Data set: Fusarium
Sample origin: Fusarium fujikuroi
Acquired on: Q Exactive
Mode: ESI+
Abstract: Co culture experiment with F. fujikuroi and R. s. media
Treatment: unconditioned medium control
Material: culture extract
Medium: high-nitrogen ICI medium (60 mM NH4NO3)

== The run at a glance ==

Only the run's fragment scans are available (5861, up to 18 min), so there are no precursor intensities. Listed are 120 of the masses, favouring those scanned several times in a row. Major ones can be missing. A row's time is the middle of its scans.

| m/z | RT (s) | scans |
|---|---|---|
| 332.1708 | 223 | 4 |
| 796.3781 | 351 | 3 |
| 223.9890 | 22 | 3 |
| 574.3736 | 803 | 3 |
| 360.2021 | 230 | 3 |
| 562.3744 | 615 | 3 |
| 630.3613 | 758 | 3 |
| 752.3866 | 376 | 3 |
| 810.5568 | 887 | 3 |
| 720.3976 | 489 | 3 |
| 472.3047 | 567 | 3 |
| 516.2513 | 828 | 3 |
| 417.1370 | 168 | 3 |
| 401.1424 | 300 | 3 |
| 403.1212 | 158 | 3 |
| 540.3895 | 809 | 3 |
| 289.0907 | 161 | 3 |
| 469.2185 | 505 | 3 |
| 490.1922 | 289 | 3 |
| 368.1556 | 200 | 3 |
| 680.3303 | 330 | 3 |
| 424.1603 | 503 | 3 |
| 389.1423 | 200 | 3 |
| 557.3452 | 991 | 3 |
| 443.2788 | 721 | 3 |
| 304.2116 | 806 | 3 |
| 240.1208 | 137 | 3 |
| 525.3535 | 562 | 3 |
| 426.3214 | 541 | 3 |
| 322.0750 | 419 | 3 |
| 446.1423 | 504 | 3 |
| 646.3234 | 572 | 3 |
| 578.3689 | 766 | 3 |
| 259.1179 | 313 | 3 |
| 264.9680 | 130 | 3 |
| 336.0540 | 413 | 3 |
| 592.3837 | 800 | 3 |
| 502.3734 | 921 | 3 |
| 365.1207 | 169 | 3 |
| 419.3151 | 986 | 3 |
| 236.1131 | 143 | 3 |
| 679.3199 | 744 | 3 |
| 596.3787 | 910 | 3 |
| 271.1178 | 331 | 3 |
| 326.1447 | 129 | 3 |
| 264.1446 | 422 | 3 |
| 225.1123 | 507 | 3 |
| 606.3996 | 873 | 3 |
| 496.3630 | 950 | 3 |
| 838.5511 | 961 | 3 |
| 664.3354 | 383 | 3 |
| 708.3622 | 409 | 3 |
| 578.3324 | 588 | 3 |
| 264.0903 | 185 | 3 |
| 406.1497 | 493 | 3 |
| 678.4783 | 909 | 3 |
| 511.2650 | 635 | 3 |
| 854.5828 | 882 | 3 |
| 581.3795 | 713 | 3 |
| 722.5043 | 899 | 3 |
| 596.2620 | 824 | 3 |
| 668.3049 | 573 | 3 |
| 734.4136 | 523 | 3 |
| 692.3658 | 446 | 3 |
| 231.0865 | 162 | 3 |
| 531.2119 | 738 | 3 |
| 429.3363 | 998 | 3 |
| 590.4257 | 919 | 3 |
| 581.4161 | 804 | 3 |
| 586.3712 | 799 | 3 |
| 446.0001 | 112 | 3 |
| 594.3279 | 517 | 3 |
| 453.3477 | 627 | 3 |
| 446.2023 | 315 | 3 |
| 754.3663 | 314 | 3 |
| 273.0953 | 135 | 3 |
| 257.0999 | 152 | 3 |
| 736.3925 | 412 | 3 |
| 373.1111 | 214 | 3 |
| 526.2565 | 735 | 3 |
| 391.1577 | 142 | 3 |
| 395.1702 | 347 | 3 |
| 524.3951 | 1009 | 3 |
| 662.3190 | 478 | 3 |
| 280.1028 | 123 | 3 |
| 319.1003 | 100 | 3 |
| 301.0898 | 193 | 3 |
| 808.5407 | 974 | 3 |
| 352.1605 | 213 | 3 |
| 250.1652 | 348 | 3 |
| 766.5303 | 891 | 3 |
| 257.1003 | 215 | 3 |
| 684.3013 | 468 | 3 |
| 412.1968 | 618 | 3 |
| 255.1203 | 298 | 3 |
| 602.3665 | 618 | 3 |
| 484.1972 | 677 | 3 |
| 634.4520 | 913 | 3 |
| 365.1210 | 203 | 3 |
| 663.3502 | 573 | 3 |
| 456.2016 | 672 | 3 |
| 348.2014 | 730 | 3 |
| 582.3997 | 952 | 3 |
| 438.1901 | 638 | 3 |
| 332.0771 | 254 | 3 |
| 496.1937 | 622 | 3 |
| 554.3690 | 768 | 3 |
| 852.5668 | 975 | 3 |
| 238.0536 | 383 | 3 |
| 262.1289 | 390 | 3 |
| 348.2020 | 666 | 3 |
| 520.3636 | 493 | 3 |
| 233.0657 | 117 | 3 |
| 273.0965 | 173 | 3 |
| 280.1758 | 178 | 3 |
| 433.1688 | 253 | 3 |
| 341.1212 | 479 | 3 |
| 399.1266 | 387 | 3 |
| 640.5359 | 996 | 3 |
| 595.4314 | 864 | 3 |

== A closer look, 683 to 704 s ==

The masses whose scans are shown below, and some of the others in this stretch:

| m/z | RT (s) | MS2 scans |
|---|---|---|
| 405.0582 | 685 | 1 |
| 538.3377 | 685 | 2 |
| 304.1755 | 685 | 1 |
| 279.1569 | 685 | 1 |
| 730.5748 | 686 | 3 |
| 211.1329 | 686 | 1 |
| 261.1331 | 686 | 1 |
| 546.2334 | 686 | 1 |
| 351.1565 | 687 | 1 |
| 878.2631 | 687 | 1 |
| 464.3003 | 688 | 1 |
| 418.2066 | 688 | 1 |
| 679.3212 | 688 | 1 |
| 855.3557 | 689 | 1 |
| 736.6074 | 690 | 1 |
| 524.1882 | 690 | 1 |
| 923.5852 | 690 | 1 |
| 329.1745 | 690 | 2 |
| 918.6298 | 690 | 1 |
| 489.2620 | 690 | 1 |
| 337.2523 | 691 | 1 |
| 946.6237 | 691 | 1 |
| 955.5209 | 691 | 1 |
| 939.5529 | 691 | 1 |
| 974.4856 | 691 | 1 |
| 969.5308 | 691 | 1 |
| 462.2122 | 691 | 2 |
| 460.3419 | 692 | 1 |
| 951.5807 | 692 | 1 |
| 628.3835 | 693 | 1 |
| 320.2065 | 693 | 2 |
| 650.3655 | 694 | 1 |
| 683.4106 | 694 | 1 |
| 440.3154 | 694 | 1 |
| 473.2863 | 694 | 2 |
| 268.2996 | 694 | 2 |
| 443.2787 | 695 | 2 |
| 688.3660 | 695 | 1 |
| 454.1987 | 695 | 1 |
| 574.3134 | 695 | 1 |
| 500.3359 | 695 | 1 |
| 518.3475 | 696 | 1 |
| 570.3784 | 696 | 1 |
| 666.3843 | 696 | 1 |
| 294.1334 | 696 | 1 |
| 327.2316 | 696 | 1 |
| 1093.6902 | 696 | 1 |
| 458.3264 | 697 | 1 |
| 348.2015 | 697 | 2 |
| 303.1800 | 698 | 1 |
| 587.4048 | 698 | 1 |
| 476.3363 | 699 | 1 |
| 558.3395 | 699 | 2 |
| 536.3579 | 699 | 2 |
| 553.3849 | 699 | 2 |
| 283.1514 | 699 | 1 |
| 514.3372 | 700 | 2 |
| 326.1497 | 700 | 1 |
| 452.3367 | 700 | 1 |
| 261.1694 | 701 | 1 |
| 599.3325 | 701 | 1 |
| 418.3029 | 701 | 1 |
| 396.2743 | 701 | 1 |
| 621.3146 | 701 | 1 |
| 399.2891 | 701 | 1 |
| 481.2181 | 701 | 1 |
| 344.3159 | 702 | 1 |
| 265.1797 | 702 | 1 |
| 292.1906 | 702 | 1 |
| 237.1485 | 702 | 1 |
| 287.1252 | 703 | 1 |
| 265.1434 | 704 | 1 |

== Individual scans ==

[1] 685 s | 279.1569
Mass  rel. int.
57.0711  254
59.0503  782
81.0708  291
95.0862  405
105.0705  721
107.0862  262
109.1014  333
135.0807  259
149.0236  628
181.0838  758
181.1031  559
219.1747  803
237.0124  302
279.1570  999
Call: Likely formula C14H24O4 ([M+Na]+, ion C14H24NaO4+). This ion alone may not settle the call.
Peak formulas, by exact mass:
279.1570 C14H24NaO4+ (precursor)
181.0838 C8H14NaO3+ loss of C6H10O
135.0807 C9H11O+
109.1014 C8H13+
107.0862 C8H11+
105.0705 C8H9+
95.0862 C7H11+
81.0708 C6H9+
59.0503 C3H7O+

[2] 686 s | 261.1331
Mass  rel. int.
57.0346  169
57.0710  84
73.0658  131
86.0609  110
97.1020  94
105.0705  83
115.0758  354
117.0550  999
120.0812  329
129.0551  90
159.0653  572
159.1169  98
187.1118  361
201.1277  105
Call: Precursor loses C6H10O4 to 115.0758. By mass alone: 129.0551 C6H9O3+, 120.0812 C8H10N+, 117.0550 C5H9O3+, 115.0758 C6H11O2+, 105.0705 C8H9+, 97.1020 C7H13+, 86.0609 C4H8NO+, 73.0658 C4H9O+. Often a marker: 120.0812 (phenylalanine immonium); isomers are possible.

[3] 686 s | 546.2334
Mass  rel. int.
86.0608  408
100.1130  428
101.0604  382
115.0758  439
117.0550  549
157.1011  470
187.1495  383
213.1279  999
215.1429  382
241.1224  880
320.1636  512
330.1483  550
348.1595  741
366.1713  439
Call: Likely formula C28H35NO10 ([M+H]+, ion C28H36NO10+).
Peak formulas, by exact mass:
366.1713 C22H24NO4+
348.1595 C22H22NO3+
330.1483 C19H22O5+•
320.1636 C18H24O5+•
241.1224 C16H17O2+
215.1429 C15H19O+
213.1279 C15H17O+
187.1495 C14H19+
157.1011 C12H13+
117.0550 C5H9O3+
115.0758 C6H11O2+
101.0604 C5H9O2+
100.1130 C6H14N+
86.0608 C4H8NO+

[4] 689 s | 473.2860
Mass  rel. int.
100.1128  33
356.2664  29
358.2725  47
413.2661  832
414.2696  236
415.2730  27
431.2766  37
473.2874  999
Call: Likely formula C26H42O6 ([M+Na]+, ion C26H42NaO6+). Likely class: Steroids and steroid derivatives.
Peak formulas, by exact mass:
473.2874 C26H42NaO6+ (precursor)
431.2766 C24H40NaO5+ loss of C2H2O
413.2661 C24H38NaO4+ loss of C2H4O2

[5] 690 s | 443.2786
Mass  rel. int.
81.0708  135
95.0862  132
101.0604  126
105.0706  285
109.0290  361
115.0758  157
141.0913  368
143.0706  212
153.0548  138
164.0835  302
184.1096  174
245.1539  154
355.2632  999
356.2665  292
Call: Ion formula probably C27H39O5+.
Peak formulas, by exact mass:
355.2632 C24H35O2+ loss of C3H4O3
245.1539 C16H21O2+
164.0835 C10H12O2+•
153.0548 C8H9O3+
141.0913 C8H13O2+
115.0758 C6H11O2+
109.0290 C6H5O2+
105.0706 C8H9+
101.0604 C5H9O2+
95.0862 C7H11+
81.0708 C6H9+

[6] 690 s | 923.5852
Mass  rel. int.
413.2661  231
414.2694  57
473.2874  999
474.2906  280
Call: Elutes with scan 4, and the two masses fit one molecule, C26H42O6, as [M+Na]+ there and [2M+Na]+ here. That would make the ion C52H84NaO12+.
Peak formulas, by exact mass:
413.2661 C24H38NaO4+

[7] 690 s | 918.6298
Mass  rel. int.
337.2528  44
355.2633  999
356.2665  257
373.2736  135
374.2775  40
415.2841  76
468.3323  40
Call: The ion is C52H88NO12+. This ion alone may not settle the call.
Peak formulas, by exact mass:
415.2841 C26H39O4+
373.2736 C24H37O3+
355.2633 C24H35O2+
337.2528 C24H33O+

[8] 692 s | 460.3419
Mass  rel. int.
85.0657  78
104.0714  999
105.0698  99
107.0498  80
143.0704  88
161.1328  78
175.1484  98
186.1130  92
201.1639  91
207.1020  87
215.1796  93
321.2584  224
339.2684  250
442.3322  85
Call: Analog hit: Val-HDCA | CC(C)C(NC(=O)CCC(C)C1CCC2C3CC(O)C4CC(O)CCC4(C)C3CCC12C)C(=O)O | [M+H-H2O]+ | delta -14.0157 | -CH2. (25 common, 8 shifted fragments) Ion formula C28H46NO4+. The formula is firmer than the structure.
Peak formulas, by exact mass:
442.3322 C28H44NO3+ loss of H2O
339.2684 C24H35O+
215.1796 C16H23+
201.1639 C15H21+
186.1130 C9H16NO3+
175.1484 C13H19+
161.1328 C12H17+
105.0698 C8H9+
104.0714 C4H10NO2+

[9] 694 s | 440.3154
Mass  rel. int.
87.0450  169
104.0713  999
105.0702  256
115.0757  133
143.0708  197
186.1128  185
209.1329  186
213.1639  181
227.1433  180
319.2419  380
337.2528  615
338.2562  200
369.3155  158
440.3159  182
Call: Likely formula C28H45NO5 ([M+H-2H2O]+, ion C28H42NO3+). Likely class: Steroids and steroid derivatives.
Peak formulas, by exact mass:
440.3159 C28H42NO3+ (precursor)
369.3155 C26H41O+ loss of C2HNO2
337.2528 C24H33O+
319.2419 C24H31+
227.1433 C16H19O+
213.1639 C16H21+
209.1329 C16H17+
186.1128 C9H16NO3+
115.0757 C6H11O2+
105.0702 C8H9+
104.0713 C4H10NO2+
87.0450 C4H7O2+

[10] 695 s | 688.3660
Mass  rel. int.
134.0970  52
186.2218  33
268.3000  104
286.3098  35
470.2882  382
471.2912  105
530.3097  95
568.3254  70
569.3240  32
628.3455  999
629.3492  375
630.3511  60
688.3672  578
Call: Precursor loses C2H4O2 to 628.3455. By mass alone: 134.0970 C9H12N+.

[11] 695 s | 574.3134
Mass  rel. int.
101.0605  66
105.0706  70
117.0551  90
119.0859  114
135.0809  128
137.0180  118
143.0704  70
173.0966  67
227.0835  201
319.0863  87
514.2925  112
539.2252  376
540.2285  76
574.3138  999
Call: Likely formula C30H49NO7 ([M+K]+, ion C30H49KNO7+). This ion alone may not settle the call.
Peak formulas, by exact mass:
574.3138 C30H49KNO7+ (precursor)
514.2925 C28H45KNO5+ loss of C2H4O2
227.0835 C13H16KO+
173.0966 C12H13O+
135.0809 C9H11O+
119.0859 C9H11+
117.0551 C5H9O3+
105.0706 C8H9+
101.0605 C5H9O2+

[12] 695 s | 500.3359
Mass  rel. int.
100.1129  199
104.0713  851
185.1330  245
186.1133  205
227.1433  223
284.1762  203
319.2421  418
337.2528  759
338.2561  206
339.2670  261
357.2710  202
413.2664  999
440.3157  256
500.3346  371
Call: Ion formula probably C30H46NO5+. This ion alone may not settle the call.
Peak formulas, by exact mass:
500.3346 C30H46NO5+ (precursor)
440.3157 C28H42NO3+ loss of C2H4O2
337.2528 C24H33O+
319.2421 C24H31+
227.1433 C16H19O+
186.1133 C9H16NO3+
185.1330 C14H17+
104.0713 C4H10NO2+
100.1129 C6H14N+

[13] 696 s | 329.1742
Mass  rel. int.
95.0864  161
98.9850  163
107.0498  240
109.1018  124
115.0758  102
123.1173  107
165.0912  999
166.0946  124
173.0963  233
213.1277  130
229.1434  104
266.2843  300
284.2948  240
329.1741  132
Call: The ion is C20H25O4+.
Peak formulas, by exact mass:
329.1741 C20H25O4+ (precursor)
229.1434 C12H21O4+
213.1277 C15H17O+
173.0963 C12H13O+
165.0912 C10H13O2+
123.1173 C9H15+
115.0758 C6H11O2+
109.1018 C8H13+
107.0498 C7H7O+
95.0864 C7H11+

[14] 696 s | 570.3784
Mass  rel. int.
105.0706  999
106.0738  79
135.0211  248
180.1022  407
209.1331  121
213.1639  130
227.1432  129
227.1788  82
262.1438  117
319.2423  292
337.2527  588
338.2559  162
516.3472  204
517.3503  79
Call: [M+H]+ of C34H51NO6; a weak lead is COC(=O)C(Cc1ccccc1)NC(=O)CCC(C)C1CCC2C3C(O)CC4CC(O)CCC4(C)C3CC(O)C12C or something close to it. Likely class: Steroids and steroid derivatives.
Peak formulas, by exact mass:
516.3472 C34H46NO3+ loss of 3 H2O
337.2527 C24H33O+
319.2423 C24H31+
262.1438 C15H20NO3+
227.1432 C16H19O+
213.1639 C16H21+
209.1331 C16H17+
180.1022 C10H14NO2+
105.0706 C8H9+
Possible structures for C34H51NO6 [M+H]+ (probability):
COC(=O)C(Cc1ccccc1)NC(=O)CCC(C)C1CCC2C3C(O)CC4CC(O)CCC4(C)C3CC(O)C12C: 0.14
CC(CCC(=O)NCC(=O)OCCc1ccccc1)C1CCC2C3C(O)CC4CC(O)CCC4(C)C3CC(O)C12C (in silico): 0.07
other: 0.79

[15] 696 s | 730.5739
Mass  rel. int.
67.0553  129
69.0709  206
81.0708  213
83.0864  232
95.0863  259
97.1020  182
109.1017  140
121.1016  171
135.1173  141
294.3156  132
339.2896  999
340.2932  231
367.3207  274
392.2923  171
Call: The ion is C41H81NO7P+. Likely class: Glycerophospholipids.
Peak formulas, by exact mass:
392.2923 C20H43NO4P+
367.3207 C23H43O3+
339.2896 C21H39O3+
294.3156 C20H40N+
135.1173 C10H15+
121.1016 C9H13+
109.1017 C8H13+
97.1020 C7H13+
95.0863 C7H11+
83.0864 C6H11+
81.0708 C6H9+
69.0709 C5H9+
67.0553 C5H7+

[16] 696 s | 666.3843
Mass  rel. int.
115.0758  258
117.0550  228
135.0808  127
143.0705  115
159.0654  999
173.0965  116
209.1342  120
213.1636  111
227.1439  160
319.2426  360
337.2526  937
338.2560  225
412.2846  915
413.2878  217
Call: By mass alone: 135.0808 C9H11O+, 117.0550 C5H9O3+, 115.0758 C6H11O2+.

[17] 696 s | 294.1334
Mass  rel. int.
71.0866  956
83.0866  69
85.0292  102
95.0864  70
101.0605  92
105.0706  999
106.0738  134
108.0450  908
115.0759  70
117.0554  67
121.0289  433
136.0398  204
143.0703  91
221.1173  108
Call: Likely formula C15H19NO5 ([M+H]+, ion C15H20NO5+).
Peak formulas, by exact mass:
221.1173 C13H17O3+ loss of C2H3NO2
136.0398 C7H6NO2+
121.0289 C7H5O2+
117.0554 C5H9O3+
115.0759 C6H11O2+
108.0450 C6H6NO+
105.0706 C8H9+
101.0605 C5H9O2+
95.0864 C7H11+
85.0292 C4H5O2+
83.0866 C6H11+
71.0866 C5H11+

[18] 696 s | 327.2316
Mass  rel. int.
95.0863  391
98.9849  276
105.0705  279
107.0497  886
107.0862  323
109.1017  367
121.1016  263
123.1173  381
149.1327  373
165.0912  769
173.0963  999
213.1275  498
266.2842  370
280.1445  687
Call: The ion is C22H31O2+.
Peak formulas, by exact mass:
213.1275 C15H17O+
173.0963 C12H13O+
165.0912 C10H13O2+
149.1327 C11H17+
123.1173 C9H15+
121.1016 C9H13+
109.1017 C8H13+
107.0862 C8H11+
107.0497 C7H7O+
105.0705 C8H9+
95.0863 C7H11+

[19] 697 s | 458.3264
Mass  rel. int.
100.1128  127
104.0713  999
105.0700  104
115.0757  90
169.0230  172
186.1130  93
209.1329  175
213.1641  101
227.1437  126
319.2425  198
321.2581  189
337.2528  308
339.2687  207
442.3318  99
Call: Elutes with scan 9, and the two masses fit one molecule, C28H45NO5, as [M+H-2H2O]+ there and [M+H-H2O]+ here. So this ion is probably C28H44NO4+.
Peak formulas, by exact mass:
339.2687 C24H35O+
337.2528 C24H33O+
321.2581 C24H33+
227.1437 C16H19O+
213.1641 C16H21+
209.1329 C16H17+
186.1130 C9H16NO3+
115.0757 C6H11O2+
105.0700 C8H9+
104.0713 C4H10NO2+
100.1128 C6H14N+

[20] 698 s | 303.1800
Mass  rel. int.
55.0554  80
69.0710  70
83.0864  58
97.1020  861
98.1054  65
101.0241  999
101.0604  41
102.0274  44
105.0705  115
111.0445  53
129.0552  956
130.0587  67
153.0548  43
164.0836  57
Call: Likely formula C15H26O6 ([M+H]+, ion C15H27O6+).
Peak formulas, by exact mass:
153.0548 C8H9O3+
129.0552 C6H9O3+
111.0445 C6H7O2+
105.0705 C8H9+
101.0604 C5H9O2+
101.0241 C4H5O3+
97.1020 C7H13+
83.0864 C6H11+
69.0710 C5H9+

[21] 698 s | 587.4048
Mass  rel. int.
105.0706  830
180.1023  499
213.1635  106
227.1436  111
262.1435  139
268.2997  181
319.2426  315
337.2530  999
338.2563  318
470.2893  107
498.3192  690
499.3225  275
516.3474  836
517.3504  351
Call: Appears at about the same time as scan 14, and together they fit one molecule, C34H51NO6, as [M+H]+ there and [M+NH4]+ here. The ion is then C34H55N2O6+.
Peak formulas, by exact mass:
516.3474 C34H46NO3+
470.2893 C28H40NO5+
337.2530 C24H33O+
319.2426 C24H31+
268.2997 C18H38N+
262.1435 C15H20NO3+
227.1436 C16H19O+
213.1635 C16H21+
180.1023 C10H14NO2+
105.0706 C8H9+
Possible structures for C34H51NO6 [M+NH4]+ (probability):
COC(=O)C(Cc1ccccc1)NC(=O)CCC(C)C1CCC2C3C(O)CC4CC(O)CCC4(C)C3CC(O)C12C: 0.06
CC(CCC(=O)NCC(=O)OCCc1ccccc1)C1CCC2C3C(O)CC4CC(O)CCC4(C)C3CC(O)C12C (in silico): 0.05
other: 0.89

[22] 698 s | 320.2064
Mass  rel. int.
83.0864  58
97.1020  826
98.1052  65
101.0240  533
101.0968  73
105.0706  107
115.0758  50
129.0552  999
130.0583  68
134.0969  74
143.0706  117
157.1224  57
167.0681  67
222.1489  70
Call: Comes out with scan 20, and the two masses fit one molecule, C15H26O6, as [M+H]+ there and [M+NH4]+ here. The ion is then C15H30NO6+.
Peak formulas, by exact mass:
222.1489 C13H20NO2+
157.1224 C9H17O2+
129.0552 C6H9O3+
115.0758 C6H11O2+
105.0706 C8H9+
101.0968 C6H13O+
101.0240 C4H5O3+
97.1020 C7H13+
83.0864 C6H11+

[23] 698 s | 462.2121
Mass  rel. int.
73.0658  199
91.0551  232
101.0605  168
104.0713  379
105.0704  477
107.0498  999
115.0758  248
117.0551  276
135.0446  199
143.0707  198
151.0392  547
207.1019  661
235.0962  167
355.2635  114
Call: Ion formula probably C24H32NO8+.
Peak formulas, by exact mass:
235.0962 C13H15O4+
207.1019 C12H15O3+
151.0392 C8H7O3+
135.0446 C8H7O2+
117.0551 C5H9O3+
115.0758 C6H11O2+
107.0498 C7H7O+
105.0704 C8H9+
104.0713 C4H10NO2+
101.0605 C5H9O2+
91.0551 C7H7+
73.0658 C4H9O+

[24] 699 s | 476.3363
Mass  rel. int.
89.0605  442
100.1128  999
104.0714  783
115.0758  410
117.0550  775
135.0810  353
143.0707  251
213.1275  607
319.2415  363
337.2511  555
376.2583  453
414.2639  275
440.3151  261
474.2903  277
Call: Elutes with scan 9, and together they fit one molecule, C28H45NO5, as [M+H-2H2O]+ there and [M+H]+ here. That would make the ion C28H46NO5+.
Peak formulas, by exact mass:
440.3151 C28H42NO3+ loss of 2 H2O
414.2639 C25H36NO4+
213.1275 C15H17O+
135.0810 C9H11O+
117.0550 C5H9O3+
115.0758 C6H11O2+
104.0714 C4H10NO2+
100.1128 C6H14N+
Possible structures for C28H47NO6 [M+H-H2O]+ (probability):
CCOC(=O)CNC(=O)CCC(C)C1CCC2C3C(O)CC4CC(O)CCC4(C)C3CC(O)C12C: 0.20
other: 0.80

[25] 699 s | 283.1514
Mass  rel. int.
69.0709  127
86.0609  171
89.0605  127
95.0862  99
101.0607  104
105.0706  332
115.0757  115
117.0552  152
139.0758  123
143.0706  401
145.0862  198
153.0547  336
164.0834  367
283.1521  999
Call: Likely formula C13H24O5 ([M+Na]+, ion C13H24NaO5+). This ion alone may not settle the call.
Peak formulas, by exact mass:
283.1521 C13H24NaO5+ (precursor)
164.0834 C10H12O2+•
153.0547 C8H9O3+
145.0862 C7H13O3+
139.0758 C8H11O2+
117.0552 C5H9O3+
115.0757 C6H11O2+
105.0706 C8H9+
101.0607 C5H9O2+
95.0862 C7H11+
89.0605 C4H9O2+
69.0709 C5H9+

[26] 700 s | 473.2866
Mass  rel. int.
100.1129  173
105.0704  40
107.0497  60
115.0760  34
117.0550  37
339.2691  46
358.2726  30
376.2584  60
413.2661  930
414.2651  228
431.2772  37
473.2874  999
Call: Likely formula C26H42O6 ([M+Na]+, ion C26H42NaO6+). Likely class: Steroids and steroid derivatives.
Peak formulas, by exact mass:
473.2874 C26H42NaO6+ (precursor)
431.2772 C24H40NaO5+ loss of C2H2O
413.2661 C24H38NaO4+ loss of C2H4O2
339.2691 C24H35O+
107.0497 C7H7O+
105.0704 C8H9+

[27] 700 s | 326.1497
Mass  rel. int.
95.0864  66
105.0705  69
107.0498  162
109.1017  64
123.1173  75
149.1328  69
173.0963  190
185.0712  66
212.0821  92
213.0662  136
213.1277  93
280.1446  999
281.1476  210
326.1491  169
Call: [M+H]+ of C18H19N3O3; a weak lead is CCC(C)C(NC(=O)c1cc2c(cn1)[nH]c1ccccc12)C(=O)O or something close to it.
Peak formulas, by exact mass:
326.1491 C18H20N3O3+ (precursor)
280.1446 C17H18N3O+ loss of CH2O2
213.1277 C15H17O+
213.0662 C12H9N2O2+
212.0821 C12H10N3O+
185.0712 C11H9N2O+
173.0963 C12H13O+
123.1173 C9H15+
109.1017 C8H13+
107.0498 C7H7O+
105.0705 C8H9+
95.0864 C7H11+
Possible structures for C18H19N3O3 [M+H]+ (probability):
CCC(C)C(NC(=O)c1cc2c(cn1)[nH]c1ccccc12)C(=O)O: 0.31
other: 0.69

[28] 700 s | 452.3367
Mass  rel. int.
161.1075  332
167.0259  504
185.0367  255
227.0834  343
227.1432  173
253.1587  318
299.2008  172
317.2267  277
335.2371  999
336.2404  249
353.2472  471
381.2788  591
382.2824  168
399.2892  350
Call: Likely formula C26H42O5 ([M+NH4]+, ion C26H46NO5+). Likely class: Steroids and steroid derivatives.
Peak formulas, by exact mass:
399.2892 C26H39O3+ loss of 2 H2O + NH3
381.2788 C26H37O2+
353.2472 C24H33O2+
335.2371 C24H31O+
227.1432 C16H19O+
Possible structures for C26H42O5 [M+NH4]+ (probability):
CCOC(=O)CCC(C)C1CCC2C3C(=O)CC4CC(O)CCC4(C)C3CC(O)C12C: 0.20
CCC1C(=O)C2C(CC(O)C3(C)C(C(C)CCC(=O)O)CCC23)C2(C)CCC(O)CC12: 0.04
other: 0.76

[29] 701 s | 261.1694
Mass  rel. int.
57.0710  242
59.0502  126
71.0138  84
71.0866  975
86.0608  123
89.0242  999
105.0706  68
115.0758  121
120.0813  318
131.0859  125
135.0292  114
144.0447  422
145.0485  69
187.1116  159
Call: By mass alone: 131.0859 C10H11+, 120.0813 C8H10N+, 115.0758 C6H11O2+, 105.0706 C8H9+, 89.0242 C3H5O3+, 86.0608 C4H8NO+. Often a marker: 120.0813 (phenylalanine immonium); isomers are possible.

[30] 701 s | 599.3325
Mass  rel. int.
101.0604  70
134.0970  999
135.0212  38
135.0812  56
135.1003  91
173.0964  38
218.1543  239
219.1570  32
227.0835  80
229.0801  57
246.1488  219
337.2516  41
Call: By mass alone: 135.0812 C9H11O+, 134.0970 C9H12N+, 101.0604 C5H9O2+.

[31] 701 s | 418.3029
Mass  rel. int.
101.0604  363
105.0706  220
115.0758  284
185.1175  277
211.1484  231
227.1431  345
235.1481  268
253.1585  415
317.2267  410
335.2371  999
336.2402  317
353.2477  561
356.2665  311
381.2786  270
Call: By mass alone: 115.0758 C6H11O2+, 105.0706 C8H9+, 101.0604 C5H9O2+.

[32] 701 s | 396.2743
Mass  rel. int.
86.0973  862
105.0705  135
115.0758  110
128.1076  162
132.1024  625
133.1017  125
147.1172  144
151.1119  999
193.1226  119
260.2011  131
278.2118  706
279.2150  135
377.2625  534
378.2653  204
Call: Likely formula C22H37NO5 ([M+H]+, ion C22H38NO5+). Likely class: Carboxylic acids and derivatives.
Peak formulas, by exact mass:
278.2118 C17H28NO2+
260.2011 C17H26NO+
193.1226 C12H17O2+
151.1119 C10H15O+
147.1172 C11H15+
133.1017 C10H13+
132.1024 C6H14NO2+
128.1076 C7H14NO+
115.0758 C6H11O2+
105.0705 C8H9+
86.0973 C5H12N+

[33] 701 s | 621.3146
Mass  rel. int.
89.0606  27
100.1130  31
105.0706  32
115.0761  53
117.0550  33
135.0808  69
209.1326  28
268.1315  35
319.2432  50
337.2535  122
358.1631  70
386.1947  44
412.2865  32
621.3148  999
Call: By mass alone: 135.0808 C9H11O+, 117.0550 C5H9O3+, 115.0761 C6H11O2+, 105.0706 C8H9+, 100.1130 C6H14N+, 89.0606 C4H9O2+. Often a marker: 89.0606 (polyethylene glycol unit); isomers are possible. Ranked ion formulas (unconfirmed): C33H46N2NaO8+, score 0.08.

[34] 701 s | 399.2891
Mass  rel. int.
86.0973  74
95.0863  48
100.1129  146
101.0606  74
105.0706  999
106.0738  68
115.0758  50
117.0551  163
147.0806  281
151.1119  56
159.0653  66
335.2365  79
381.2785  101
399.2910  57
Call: Elutes with scan 28, and the two masses fit one molecule, C26H42O5, as [M+NH4]+ there and [M+H-2H2O]+ here. That would make the ion C26H39O3+.
Peak formulas, by exact mass:
399.2910 C26H39O3+ (precursor)
381.2785 C26H37O2+ loss of H2O
335.2365 C24H31O+
151.1119 C10H15O+
147.0806 C10H11O+
117.0551 C5H9O3+
115.0758 C6H11O2+
105.0706 C8H9+
101.0606 C5H9O2+
95.0863 C7H11+

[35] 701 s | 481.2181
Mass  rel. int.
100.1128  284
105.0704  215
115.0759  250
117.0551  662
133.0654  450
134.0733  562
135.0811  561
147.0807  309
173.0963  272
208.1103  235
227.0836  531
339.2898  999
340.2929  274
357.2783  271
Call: By mass alone: 135.0811 C9H11O+, 117.0551 C5H9O3+, 115.0759 C6H11O2+, 105.0704 C8H9+, 100.1128 C6H14N+.

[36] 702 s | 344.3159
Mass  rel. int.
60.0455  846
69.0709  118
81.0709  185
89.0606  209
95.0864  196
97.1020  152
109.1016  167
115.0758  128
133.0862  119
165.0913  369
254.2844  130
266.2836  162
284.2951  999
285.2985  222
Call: A weak lead: Cer 20:0;O2, C20H41NO3, [M+H]+.
Peak formulas, by exact mass:
284.2951 C18H38NO+ loss of C2H4O2
266.2836 C18H36N+ loss of C2H6O3
254.2844 C17H36N+ loss of C3H6O3
115.0758 C6H11O2+
109.1016 C8H13+
97.1020 C7H13+
95.0864 C7H11+
81.0709 C6H9+
69.0709 C5H9+
60.0455 C2H6NO+

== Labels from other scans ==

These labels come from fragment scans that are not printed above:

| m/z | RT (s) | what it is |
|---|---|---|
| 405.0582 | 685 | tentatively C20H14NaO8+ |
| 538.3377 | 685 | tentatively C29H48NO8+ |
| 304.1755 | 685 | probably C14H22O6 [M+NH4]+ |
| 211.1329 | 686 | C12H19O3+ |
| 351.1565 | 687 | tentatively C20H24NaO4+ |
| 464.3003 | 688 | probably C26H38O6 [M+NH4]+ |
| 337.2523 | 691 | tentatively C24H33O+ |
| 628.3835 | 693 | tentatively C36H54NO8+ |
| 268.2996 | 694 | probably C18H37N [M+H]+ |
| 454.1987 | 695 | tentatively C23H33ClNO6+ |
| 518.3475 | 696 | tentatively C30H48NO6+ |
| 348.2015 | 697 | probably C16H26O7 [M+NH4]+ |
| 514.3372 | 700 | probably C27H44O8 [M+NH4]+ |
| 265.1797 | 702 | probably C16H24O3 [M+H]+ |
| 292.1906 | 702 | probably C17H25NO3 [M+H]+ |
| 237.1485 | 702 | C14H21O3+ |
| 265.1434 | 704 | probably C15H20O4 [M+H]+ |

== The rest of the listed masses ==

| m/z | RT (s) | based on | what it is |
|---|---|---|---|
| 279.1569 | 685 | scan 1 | probably C14H24O4 [M+Na]+ |
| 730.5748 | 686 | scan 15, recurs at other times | C41H81NO7P+ (perhaps background, or a peak's tail) |
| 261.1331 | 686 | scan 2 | unassigned |
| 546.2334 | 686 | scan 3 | probably C28H35NO10 [M+H]+ |
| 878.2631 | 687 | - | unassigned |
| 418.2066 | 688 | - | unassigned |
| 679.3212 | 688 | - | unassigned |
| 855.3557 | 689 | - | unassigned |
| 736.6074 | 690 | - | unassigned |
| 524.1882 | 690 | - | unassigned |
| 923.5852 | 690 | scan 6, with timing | probably [2M+Na]+ of the molecule that gives 473.2863 (C26H42O6) |
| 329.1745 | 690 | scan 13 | C20H25O4+ |
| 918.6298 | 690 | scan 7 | probably C52H88NO12+ |
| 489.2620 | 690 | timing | probably [M+K]+ of the molecule that gives 473.2863 (C26H42O6) |
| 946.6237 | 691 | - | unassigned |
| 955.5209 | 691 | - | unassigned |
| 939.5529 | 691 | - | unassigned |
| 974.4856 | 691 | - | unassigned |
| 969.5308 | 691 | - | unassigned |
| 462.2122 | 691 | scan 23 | tentatively C24H32NO8+ |
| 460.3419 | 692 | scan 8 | C28H46NO4+ |
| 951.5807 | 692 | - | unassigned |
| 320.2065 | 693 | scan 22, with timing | probably [M+NH4]+ of the molecule that gives 303.1800 (C15H26O6) |
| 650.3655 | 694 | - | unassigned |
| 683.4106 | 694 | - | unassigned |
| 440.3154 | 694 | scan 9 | probably C28H45NO5 [M+H-2H2O]+ |
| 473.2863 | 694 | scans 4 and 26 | probably C26H42O6 [M+Na]+ |
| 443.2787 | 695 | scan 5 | tentatively C27H39O5+ |
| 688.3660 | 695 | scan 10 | unassigned |
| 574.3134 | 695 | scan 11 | probably C30H49NO7 [M+K]+ |
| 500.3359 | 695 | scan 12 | tentatively C30H46NO5+ |
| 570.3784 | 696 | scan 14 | tentatively COC(=O)C(Cc1ccccc1)NC(=O)CCC(C)C1CCC2C3C(O)CC4CC(O)CCC4(C)C3CC(O)C12C or an isomer, C34H51NO6 [M+H]+ |
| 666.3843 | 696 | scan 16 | unassigned |
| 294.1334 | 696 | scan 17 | probably C15H19NO5 [M+H]+ |
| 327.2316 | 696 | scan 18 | C22H31O2+ |
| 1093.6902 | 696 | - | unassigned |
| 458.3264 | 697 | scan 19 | C28H44NO4+ |
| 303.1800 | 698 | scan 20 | probably C15H26O6 [M+H]+ |
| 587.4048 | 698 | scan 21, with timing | probably [M+NH4]+ of the molecule that gives 570.3784 (C34H51NO6) |
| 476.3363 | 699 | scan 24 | tentatively C28H46NO5+ |
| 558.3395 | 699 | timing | probably [M+Na]+ of the molecule that gives 574.3134 (C30H49NO7) |
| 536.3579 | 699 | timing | probably [M+H]+ of the molecule that gives 574.3134 (C30H49NO7) |
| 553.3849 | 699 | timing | probably [M+NH4]+ of the molecule that gives 574.3134 (C30H49NO7) |
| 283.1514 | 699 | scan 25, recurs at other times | probably C13H24O5 [M+Na]+ (perhaps background, or a peak's tail) |
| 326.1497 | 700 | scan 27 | tentatively CCC(C)C(NC(=O)c1cc2c(cn1)[nH]c1ccccc12)C(=O)O or an isomer, C18H19N3O3 [M+H]+ |
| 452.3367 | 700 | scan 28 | probably C26H42O5 [M+NH4]+ |
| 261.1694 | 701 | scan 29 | unassigned |
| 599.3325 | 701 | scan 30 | unassigned |
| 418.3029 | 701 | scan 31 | unassigned |
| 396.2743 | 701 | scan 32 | probably C22H37NO5 [M+H]+ |
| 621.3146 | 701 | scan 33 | unassigned |
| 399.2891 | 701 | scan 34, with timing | probably [M+H-2H2O]+ of the molecule that gives 452.3367 (C26H42O5) |
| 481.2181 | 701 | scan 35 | unassigned |
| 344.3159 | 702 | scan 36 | tentatively Cer 20:0;O2, C20H41NO3 [M+H]+ |
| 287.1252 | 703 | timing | probably [M+Na]+ of the molecule that gives 265.1434 (C15H20O4) |

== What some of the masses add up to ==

- At 694 s, 3 masses probably come from one molecule, C26H42O6: 473.2863 [M+Na]+, 489.2620 [M+K]+ and 923.5852 [2M+Na]+.
- At 695 s, 4 masses probably come from one molecule, C30H49NO7: 574.3134 [M+K]+, 536.3579 [M+H]+, 558.3395 [M+Na]+ and 553.3849 [M+NH4]+.
- At 696 s, 2 masses probably come from one molecule, tentatively COC(=O)C(Cc1ccccc1)NC(=O)CCC(C)C1CCC2C3C(O)CC4CC(O)CCC4(C)C3CC(O)C12C or an isomer (C34H51NO6): 570.3784 [M+H]+ and 587.4048 [M+NH4]+.
- At 698 s, 2 masses probably come from one molecule, C15H26O6: 303.1800 [M+H]+ and 320.2065 [M+NH4]+.
- At 700 s, 2 masses probably come from one molecule, C26H42O5: 452.3367 [M+NH4]+ and 399.2891 [M+H-2H2O]+.
- At 704 s, 2 masses probably come from one molecule, C15H20O4: 265.1434 [M+H]+ and 287.1252 [M+Na]+.